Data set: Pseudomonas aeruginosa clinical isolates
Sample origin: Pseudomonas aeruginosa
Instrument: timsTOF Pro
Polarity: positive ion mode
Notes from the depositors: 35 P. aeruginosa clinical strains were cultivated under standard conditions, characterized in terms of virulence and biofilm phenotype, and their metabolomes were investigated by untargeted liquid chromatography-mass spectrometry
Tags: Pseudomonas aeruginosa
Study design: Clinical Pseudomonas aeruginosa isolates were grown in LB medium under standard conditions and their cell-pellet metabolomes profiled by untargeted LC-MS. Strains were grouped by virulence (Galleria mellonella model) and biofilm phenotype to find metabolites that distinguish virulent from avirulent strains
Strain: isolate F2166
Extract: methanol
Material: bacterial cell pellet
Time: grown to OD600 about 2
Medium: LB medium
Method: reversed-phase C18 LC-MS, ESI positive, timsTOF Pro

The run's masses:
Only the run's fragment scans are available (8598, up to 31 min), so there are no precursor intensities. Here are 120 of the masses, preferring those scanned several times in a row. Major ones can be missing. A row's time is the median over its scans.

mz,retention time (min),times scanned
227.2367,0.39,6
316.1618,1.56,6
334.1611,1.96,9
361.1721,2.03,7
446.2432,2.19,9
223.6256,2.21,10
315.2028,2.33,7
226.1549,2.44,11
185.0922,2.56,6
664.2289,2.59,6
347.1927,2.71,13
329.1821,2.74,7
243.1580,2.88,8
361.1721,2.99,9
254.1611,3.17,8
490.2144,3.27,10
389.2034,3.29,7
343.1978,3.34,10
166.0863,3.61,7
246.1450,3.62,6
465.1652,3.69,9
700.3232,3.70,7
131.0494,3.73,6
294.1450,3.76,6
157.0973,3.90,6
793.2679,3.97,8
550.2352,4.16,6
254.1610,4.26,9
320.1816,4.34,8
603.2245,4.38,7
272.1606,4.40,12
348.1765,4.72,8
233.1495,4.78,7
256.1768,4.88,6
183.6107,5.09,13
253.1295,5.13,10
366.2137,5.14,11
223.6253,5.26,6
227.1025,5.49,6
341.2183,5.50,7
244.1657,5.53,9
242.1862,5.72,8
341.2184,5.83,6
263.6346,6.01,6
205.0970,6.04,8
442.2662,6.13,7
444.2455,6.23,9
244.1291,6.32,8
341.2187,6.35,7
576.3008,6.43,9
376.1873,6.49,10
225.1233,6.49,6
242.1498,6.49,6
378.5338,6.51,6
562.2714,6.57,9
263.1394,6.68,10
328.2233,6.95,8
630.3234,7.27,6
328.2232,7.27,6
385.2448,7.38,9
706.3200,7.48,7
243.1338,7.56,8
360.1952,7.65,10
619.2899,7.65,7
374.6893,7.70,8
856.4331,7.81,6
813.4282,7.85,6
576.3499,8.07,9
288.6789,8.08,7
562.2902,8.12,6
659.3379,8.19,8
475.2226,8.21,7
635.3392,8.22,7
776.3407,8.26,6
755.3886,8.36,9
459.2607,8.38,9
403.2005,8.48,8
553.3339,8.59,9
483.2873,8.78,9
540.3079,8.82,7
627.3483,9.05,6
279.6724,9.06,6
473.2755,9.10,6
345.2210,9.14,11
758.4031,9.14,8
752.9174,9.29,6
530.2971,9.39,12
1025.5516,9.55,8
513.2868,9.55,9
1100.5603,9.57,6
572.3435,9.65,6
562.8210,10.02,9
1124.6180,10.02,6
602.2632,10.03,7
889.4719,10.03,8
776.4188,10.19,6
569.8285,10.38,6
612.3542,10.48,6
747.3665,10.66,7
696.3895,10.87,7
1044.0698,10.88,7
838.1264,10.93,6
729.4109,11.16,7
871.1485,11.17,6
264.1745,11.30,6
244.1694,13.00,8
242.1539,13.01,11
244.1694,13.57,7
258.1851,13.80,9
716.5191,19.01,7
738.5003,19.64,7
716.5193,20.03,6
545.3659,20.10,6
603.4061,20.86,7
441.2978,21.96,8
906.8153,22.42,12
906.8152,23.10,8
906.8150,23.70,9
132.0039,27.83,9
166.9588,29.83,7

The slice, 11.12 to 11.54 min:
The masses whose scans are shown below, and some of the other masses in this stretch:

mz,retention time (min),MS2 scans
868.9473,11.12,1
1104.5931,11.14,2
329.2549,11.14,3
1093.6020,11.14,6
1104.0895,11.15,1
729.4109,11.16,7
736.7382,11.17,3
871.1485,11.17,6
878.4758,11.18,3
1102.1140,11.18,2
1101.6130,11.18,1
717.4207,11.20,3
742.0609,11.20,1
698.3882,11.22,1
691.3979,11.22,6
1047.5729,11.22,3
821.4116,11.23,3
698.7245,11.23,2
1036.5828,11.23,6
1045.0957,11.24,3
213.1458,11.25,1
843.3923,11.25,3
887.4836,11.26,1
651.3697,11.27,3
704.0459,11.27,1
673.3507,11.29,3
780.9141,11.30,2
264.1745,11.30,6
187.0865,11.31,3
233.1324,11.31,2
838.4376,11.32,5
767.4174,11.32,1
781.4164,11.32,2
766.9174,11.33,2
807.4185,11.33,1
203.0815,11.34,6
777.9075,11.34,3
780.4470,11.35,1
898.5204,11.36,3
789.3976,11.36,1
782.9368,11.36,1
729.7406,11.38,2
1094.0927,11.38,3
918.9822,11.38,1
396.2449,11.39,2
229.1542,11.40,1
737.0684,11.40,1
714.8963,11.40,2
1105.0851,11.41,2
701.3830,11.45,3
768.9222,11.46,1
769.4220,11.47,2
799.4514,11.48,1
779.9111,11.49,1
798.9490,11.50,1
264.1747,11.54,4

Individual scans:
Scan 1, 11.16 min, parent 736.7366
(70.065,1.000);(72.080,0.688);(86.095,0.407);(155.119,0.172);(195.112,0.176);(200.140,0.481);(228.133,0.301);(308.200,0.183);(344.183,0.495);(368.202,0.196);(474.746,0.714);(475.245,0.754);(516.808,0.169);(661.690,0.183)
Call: By mass alone: 155.119 C8H15N2O+, 70.065 C4H8N+. Often a marker: 70.065 (proline immonium); isomers are possible. Formula: undetermined. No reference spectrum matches.

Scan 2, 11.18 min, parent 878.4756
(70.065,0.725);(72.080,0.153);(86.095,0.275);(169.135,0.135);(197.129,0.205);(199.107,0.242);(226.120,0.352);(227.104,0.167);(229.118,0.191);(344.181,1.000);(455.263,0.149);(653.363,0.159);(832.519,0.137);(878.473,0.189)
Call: By mass alone: 70.065 C4H8N+. Often a marker: 70.065 (proline immonium); isomers are possible. Formula: undetermined. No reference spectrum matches.

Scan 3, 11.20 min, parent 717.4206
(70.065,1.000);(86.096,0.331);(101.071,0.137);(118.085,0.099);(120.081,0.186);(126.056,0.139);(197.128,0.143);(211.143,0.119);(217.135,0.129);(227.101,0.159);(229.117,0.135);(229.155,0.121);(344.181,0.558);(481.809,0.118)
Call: By mass alone: 126.056 C6H8NO2+, 120.081 C8H10N+, 101.071 C4H9N2O+, 86.096 C5H12N+, 70.065 C4H8N+. Often a marker: 120.081 (phenylalanine immonium), 86.096 (leucine or isoleucine immonium), 70.065 (proline immonium); isomers are possible. Formula: undetermined. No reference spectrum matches.

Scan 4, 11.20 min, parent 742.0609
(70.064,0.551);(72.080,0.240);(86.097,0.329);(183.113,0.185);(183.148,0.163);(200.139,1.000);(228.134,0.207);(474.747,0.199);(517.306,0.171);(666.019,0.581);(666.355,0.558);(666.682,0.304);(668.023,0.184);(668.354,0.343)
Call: By mass alone: 86.097 C5H12N+, 72.080 C4H10N+. Often a marker: 86.097 (leucine or isoleucine immonium); isomers are possible. Formula: undetermined. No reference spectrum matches.

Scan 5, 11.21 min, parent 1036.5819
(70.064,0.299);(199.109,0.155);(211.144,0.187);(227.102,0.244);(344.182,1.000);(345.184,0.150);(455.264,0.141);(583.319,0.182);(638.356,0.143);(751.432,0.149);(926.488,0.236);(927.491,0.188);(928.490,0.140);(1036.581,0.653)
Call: Formula: undetermined. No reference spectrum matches.

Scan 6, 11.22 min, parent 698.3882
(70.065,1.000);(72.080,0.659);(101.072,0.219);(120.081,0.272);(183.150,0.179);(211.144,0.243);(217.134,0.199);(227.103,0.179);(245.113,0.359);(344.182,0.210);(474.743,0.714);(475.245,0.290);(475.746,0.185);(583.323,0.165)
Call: By mass alone: 120.081 C8H10N+, 72.080 C4H10N+, 70.065 C4H8N+. Often a marker: 120.081 (phenylalanine immonium), 70.065 (proline immonium); isomers are possible. Formula: undetermined. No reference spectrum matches.

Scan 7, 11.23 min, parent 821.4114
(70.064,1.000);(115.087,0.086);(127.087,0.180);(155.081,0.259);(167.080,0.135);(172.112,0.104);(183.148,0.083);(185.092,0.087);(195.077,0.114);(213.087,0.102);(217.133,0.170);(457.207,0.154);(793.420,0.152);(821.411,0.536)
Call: By mass alone: 172.112 C12H14N+, 127.087 C6H11N2O+, 115.087 C5H11N2O+. Formula: undetermined. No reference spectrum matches.

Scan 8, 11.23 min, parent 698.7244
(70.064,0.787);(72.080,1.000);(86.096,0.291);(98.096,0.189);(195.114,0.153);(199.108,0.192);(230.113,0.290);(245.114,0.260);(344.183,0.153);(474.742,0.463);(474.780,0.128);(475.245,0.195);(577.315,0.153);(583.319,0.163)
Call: By mass alone: 98.096 C6H12N+, 72.080 C4H10N+. Formula: undetermined. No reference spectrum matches.

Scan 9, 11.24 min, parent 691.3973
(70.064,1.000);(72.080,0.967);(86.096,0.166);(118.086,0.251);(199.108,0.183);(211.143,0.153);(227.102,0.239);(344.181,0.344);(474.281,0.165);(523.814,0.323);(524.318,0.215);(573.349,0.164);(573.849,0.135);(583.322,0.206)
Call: By mass alone: 118.086 C5H12NO2+, 86.096 C5H12N+. Often a marker: 86.096 (leucine or isoleucine immonium); isomers are possible. Formula: undetermined. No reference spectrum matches.

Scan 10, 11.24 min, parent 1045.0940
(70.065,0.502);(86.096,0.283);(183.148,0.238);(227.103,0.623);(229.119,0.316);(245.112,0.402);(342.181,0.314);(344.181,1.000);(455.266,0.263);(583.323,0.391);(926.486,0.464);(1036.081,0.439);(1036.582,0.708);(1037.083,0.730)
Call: By mass alone: 86.096 C5H12N+, 70.065 C4H8N+. Often a marker: 86.096 (leucine or isoleucine immonium), 70.065 (proline immonium); isomers are possible. Formula: undetermined. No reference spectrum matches.

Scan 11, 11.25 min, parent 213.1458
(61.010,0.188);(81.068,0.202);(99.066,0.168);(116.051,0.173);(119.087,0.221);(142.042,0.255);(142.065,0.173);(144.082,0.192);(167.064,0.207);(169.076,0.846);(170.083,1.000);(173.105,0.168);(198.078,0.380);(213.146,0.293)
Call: By mass alone: 99.066 C3H7N4+. Formula: undetermined. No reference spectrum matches.

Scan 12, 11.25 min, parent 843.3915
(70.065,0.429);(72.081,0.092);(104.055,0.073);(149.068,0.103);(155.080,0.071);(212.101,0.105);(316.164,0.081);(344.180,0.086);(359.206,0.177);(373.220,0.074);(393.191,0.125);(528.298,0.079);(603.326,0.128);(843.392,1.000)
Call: By mass alone: 72.081 C4H10N+, 70.065 C4H8N+. Often a marker: 70.065 (proline immonium); isomers are possible. Formula: undetermined. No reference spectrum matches.

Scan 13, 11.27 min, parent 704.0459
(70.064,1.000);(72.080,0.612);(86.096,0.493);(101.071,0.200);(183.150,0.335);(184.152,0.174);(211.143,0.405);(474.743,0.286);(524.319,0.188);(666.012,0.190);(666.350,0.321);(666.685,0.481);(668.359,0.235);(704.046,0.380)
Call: By mass alone: 101.071 C4H9N2O+, 86.096 C5H12N+, 72.080 C4H10N+. Often a marker: 86.096 (leucine or isoleucine immonium); isomers are possible. Formula: undetermined. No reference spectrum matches.

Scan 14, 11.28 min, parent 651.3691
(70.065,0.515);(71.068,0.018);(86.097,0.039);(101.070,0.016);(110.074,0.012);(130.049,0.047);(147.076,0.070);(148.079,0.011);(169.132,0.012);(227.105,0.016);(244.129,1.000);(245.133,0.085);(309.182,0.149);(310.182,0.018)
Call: Tentative composition C31H51N6O9+.
Fragment ions: m/z 244.129 C10H18N3O4+; m/z 147.076 C5H11N2O3+; m/z 130.049 C5H8NO3+; m/z 70.065 C4H8N+

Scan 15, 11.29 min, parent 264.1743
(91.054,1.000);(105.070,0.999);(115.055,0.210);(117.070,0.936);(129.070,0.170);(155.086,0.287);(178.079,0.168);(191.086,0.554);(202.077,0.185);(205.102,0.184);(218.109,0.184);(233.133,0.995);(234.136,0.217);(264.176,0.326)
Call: [M+H]+ of C19H21N, probably Nortriptyline, CNCCC=C1c2ccccc2CCc2ccccc21.
Fragment ions: m/z 264.176 C19H22N+ (precursor); m/z 233.133 C18H17+ (loss of CH5N); m/z 218.109 C17H14+•; m/z 205.102 C16H13+ from *C=C1c2ccccc2CCc2ccccc21; m/z 191.086 C15H11+ (loss of C4H11N); m/z 178.079 C14H10+•; m/z 155.086 C12H11+; m/z 129.070 C10H9+; m/z 117.070 C9H9+; m/z 115.055 C9H7+; m/z 105.070 C8H9+; m/z 91.054 C7H7+ benzyl/tropylium
Chance of each structure for C19H21N [M+H]+: Nortriptyline, CNCCC=C1c2ccccc2CCc2ccccc21, p=72%; none of these, p=28%

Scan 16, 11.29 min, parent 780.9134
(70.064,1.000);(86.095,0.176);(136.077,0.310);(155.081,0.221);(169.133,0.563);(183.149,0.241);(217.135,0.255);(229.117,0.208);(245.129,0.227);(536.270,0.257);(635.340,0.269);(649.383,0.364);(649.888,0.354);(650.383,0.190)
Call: Formula: undetermined. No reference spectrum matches.

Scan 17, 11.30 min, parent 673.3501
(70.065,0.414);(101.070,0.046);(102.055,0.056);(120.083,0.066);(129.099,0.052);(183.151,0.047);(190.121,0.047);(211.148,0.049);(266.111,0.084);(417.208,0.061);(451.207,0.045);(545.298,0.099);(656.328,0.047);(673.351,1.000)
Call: Tentative composition C31H50N6NaO9+. Another ion of the same compound would help confirm this.
Fragment ions: m/z 673.351 C31H50N6NaO9+ (precursor); m/z 656.328 C31H47N5NaO9+ (loss of NH3); m/z 211.148 C16H19+; m/z 190.121 C10H17NNaO+; m/z 102.055 C4H8NO2+; m/z 70.065 C4H8N+

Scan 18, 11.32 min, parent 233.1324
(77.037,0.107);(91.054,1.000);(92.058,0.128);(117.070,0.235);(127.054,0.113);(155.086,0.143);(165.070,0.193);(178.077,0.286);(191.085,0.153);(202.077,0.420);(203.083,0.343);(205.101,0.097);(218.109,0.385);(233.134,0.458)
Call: Tentative composition C18H17+.
Fragment ions: m/z 233.134 C18H17+ (precursor); m/z 218.109 C17H14+•; m/z 205.101 C16H13+ (loss of C2H4); m/z 191.085 C15H11+ (loss of C3H6); m/z 165.070 C13H9+ (loss of C5H8); m/z 155.086 C12H11+ (loss of C6H6); m/z 127.054 C10H7+; m/z 117.070 C9H9+; m/z 91.054 C7H7+

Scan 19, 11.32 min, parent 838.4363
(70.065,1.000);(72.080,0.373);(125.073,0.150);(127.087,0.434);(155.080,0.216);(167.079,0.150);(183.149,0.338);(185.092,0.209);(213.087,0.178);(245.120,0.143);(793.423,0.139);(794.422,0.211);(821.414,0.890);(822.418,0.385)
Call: By mass alone: 127.087 C6H11N2O+, 72.080 C4H10N+, 70.065 C4H8N+. Often a marker: 70.065 (proline immonium); isomers are possible. Formula: undetermined. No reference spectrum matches.

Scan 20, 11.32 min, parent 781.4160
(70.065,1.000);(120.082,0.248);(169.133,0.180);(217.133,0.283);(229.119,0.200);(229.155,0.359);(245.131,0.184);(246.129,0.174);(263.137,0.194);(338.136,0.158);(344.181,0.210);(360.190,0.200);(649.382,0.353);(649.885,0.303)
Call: By mass alone: 70.065 C4H8N+. Often a marker: 70.065 (proline immonium); isomers are possible. Formula: undetermined. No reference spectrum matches.

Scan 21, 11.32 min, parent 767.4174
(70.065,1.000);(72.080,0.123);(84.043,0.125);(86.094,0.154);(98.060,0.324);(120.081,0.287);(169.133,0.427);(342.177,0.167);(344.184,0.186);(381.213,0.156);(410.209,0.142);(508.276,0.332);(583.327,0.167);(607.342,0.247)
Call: By mass alone: 120.081 C8H10N+, 72.080 C4H10N+, 70.065 C4H8N+. Often a marker: 120.081 (phenylalanine immonium), 70.065 (proline immonium); isomers are possible. Formula: undetermined. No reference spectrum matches.

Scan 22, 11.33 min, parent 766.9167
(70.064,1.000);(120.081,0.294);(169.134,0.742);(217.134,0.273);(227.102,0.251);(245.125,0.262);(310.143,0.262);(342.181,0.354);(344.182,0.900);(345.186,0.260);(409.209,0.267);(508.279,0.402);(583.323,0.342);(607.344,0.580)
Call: By mass alone: 120.081 C8H10N+. Often a marker: 120.081 (phenylalanine immonium); isomers are possible. Formula: undetermined. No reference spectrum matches.

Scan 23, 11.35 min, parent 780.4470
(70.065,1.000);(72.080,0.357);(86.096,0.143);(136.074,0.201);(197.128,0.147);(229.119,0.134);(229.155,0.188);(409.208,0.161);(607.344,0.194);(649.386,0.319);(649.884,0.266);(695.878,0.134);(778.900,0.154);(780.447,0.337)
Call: By mass alone: 86.096 C5H12N+, 70.065 C4H8N+. Often a marker: 70.065 (proline immonium); isomers are possible. Formula: undetermined. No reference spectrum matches.

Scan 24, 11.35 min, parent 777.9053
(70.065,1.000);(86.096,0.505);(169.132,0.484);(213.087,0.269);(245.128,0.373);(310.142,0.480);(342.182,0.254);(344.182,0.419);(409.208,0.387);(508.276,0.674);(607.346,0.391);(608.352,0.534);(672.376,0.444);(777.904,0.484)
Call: By mass alone: 70.065 C4H8N+. Often a marker: 70.065 (proline immonium); isomers are possible. Formula: undetermined. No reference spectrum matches.

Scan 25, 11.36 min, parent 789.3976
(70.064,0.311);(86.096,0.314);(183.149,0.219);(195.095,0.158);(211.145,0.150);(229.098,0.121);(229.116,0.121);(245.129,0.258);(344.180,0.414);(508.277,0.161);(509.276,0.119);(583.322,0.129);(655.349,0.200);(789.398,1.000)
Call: By mass alone: 86.096 C5H12N+. Often a marker: 86.096 (leucine or isoleucine immonium); isomers are possible. Formula: undetermined. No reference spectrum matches.

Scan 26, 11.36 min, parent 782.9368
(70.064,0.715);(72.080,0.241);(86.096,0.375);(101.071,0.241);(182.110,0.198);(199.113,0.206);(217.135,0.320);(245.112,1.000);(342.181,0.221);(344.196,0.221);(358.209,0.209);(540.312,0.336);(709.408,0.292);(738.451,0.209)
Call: By mass alone: 101.071 C4H9N2O+, 86.096 C5H12N+. Often a marker: 86.096 (leucine or isoleucine immonium); isomers are possible. Formula: undetermined. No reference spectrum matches.

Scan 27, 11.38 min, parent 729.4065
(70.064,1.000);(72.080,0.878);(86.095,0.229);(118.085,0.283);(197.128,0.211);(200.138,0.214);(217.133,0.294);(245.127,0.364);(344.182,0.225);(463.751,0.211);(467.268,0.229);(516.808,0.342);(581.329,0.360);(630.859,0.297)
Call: By mass alone: 72.080 C4H10N+. Formula: undetermined. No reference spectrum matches.

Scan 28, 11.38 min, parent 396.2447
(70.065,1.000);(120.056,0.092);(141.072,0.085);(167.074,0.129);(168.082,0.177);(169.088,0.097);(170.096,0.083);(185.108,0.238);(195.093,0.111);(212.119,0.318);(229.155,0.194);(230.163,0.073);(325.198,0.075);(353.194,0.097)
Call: By mass alone: 170.096 C12H12N+, 120.056 C6H6N3+, 70.065 C4H8N+. Often a marker: 70.065 (proline immonium); isomers are possible. Formula: undetermined. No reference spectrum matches.

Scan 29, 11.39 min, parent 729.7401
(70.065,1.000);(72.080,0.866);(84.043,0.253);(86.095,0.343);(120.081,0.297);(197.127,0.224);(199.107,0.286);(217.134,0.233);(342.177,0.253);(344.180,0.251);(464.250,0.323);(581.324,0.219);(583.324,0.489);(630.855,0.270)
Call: By mass alone: 120.081 C8H10N+, 70.065 C4H8N+. Often a marker: 120.081 (phenylalanine immonium), 70.065 (proline immonium); isomers are possible. Formula: undetermined. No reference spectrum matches.

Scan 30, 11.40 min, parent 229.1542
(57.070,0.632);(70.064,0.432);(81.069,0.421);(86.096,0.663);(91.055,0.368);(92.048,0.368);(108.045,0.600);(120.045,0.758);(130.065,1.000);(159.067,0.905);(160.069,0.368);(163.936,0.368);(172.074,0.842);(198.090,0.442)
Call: Tentative composition C11H21N2O3+.

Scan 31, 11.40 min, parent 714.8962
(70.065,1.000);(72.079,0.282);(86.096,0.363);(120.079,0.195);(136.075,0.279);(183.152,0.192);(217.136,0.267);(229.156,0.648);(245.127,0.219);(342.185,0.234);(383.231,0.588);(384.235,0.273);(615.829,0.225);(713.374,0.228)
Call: By mass alone: 86.096 C5H12N+, 70.065 C4H8N+. Often a marker: 86.096 (leucine or isoleucine immonium), 70.065 (proline immonium); isomers are possible. Formula: undetermined. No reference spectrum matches.

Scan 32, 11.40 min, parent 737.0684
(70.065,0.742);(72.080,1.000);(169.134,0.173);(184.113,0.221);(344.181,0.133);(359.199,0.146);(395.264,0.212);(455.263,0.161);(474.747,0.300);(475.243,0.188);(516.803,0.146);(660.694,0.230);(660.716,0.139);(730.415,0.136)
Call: By mass alone: 169.134 C9H17N2O+, 70.065 C4H8N+. Often a marker: 70.065 (proline immonium); isomers are possible. Formula: undetermined. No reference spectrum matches.

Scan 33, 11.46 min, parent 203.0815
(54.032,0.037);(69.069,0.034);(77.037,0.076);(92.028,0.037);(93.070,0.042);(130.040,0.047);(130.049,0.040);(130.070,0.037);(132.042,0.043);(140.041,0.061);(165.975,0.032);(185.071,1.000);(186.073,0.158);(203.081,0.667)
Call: [M+H]+ of C11H10N2O2; best candidate, uncertain: Vasicinone, O=c1c2ccccc2nc2n1CCC2O. This scan alone may not settle the call.
Fragment ions: m/z 203.081 C11H11N2O2+ (precursor); m/z 185.071 C11H9N2O+ (loss of H2O); m/z 93.070 C7H9+
Chance of each structure for C11H10N2O2 [M+H]+: Vasicinone, O=c1c2ccccc2nc2n1CCC2O, p=57%; none of these, p=43%

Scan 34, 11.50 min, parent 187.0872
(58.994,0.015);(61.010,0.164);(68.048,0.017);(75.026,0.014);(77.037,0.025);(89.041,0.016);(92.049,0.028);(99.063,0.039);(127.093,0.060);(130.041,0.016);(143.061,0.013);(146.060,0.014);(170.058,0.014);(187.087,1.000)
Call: Tentative composition C11H11N2O+. This scan alone may not settle the call.

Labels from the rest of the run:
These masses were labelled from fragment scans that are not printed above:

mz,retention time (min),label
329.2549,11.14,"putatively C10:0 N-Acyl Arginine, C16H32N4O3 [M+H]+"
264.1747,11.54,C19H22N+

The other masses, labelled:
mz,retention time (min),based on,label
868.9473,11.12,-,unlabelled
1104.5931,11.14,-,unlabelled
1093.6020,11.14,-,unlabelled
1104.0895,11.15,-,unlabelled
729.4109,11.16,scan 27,unlabelled
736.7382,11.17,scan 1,unlabelled
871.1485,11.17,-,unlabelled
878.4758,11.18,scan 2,unlabelled
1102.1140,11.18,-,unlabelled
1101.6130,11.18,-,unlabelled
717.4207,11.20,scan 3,unlabelled
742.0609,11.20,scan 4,unlabelled
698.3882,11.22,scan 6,unlabelled
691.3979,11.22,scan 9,unlabelled
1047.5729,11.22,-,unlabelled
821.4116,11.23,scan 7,unlabelled
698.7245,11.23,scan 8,unlabelled
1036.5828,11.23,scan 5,unlabelled
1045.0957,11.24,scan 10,unlabelled
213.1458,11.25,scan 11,unlabelled
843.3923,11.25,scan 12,unlabelled
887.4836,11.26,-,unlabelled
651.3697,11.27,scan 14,tentatively C31H51N6O9+
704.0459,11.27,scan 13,unlabelled
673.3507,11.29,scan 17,tentatively C31H50N6NaO9+
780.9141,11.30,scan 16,unlabelled
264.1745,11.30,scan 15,"likely Nortriptyline, C19H21N [M+H]+"
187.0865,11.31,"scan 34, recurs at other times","tentatively C11H11N2O+ (perhaps background, or a peak's tail)"
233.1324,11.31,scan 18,tentatively C18H17+
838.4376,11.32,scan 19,unlabelled
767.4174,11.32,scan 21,unlabelled
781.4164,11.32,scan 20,unlabelled
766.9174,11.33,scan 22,unlabelled
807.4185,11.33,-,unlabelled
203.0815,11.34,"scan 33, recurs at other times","tentatively Vasicinone, C11H10N2O2 [M+H]+ (perhaps background, or a peak's tail)"
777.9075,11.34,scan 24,unlabelled
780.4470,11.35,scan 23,unlabelled
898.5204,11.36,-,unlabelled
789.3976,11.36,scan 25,unlabelled
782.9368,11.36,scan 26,unlabelled
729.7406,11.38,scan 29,unlabelled
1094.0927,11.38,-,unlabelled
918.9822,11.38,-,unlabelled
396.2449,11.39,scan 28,unlabelled
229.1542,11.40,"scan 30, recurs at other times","tentatively C11H21N2O3+ (perhaps background, or a peak's tail)"
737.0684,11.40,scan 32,unlabelled
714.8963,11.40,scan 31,unlabelled
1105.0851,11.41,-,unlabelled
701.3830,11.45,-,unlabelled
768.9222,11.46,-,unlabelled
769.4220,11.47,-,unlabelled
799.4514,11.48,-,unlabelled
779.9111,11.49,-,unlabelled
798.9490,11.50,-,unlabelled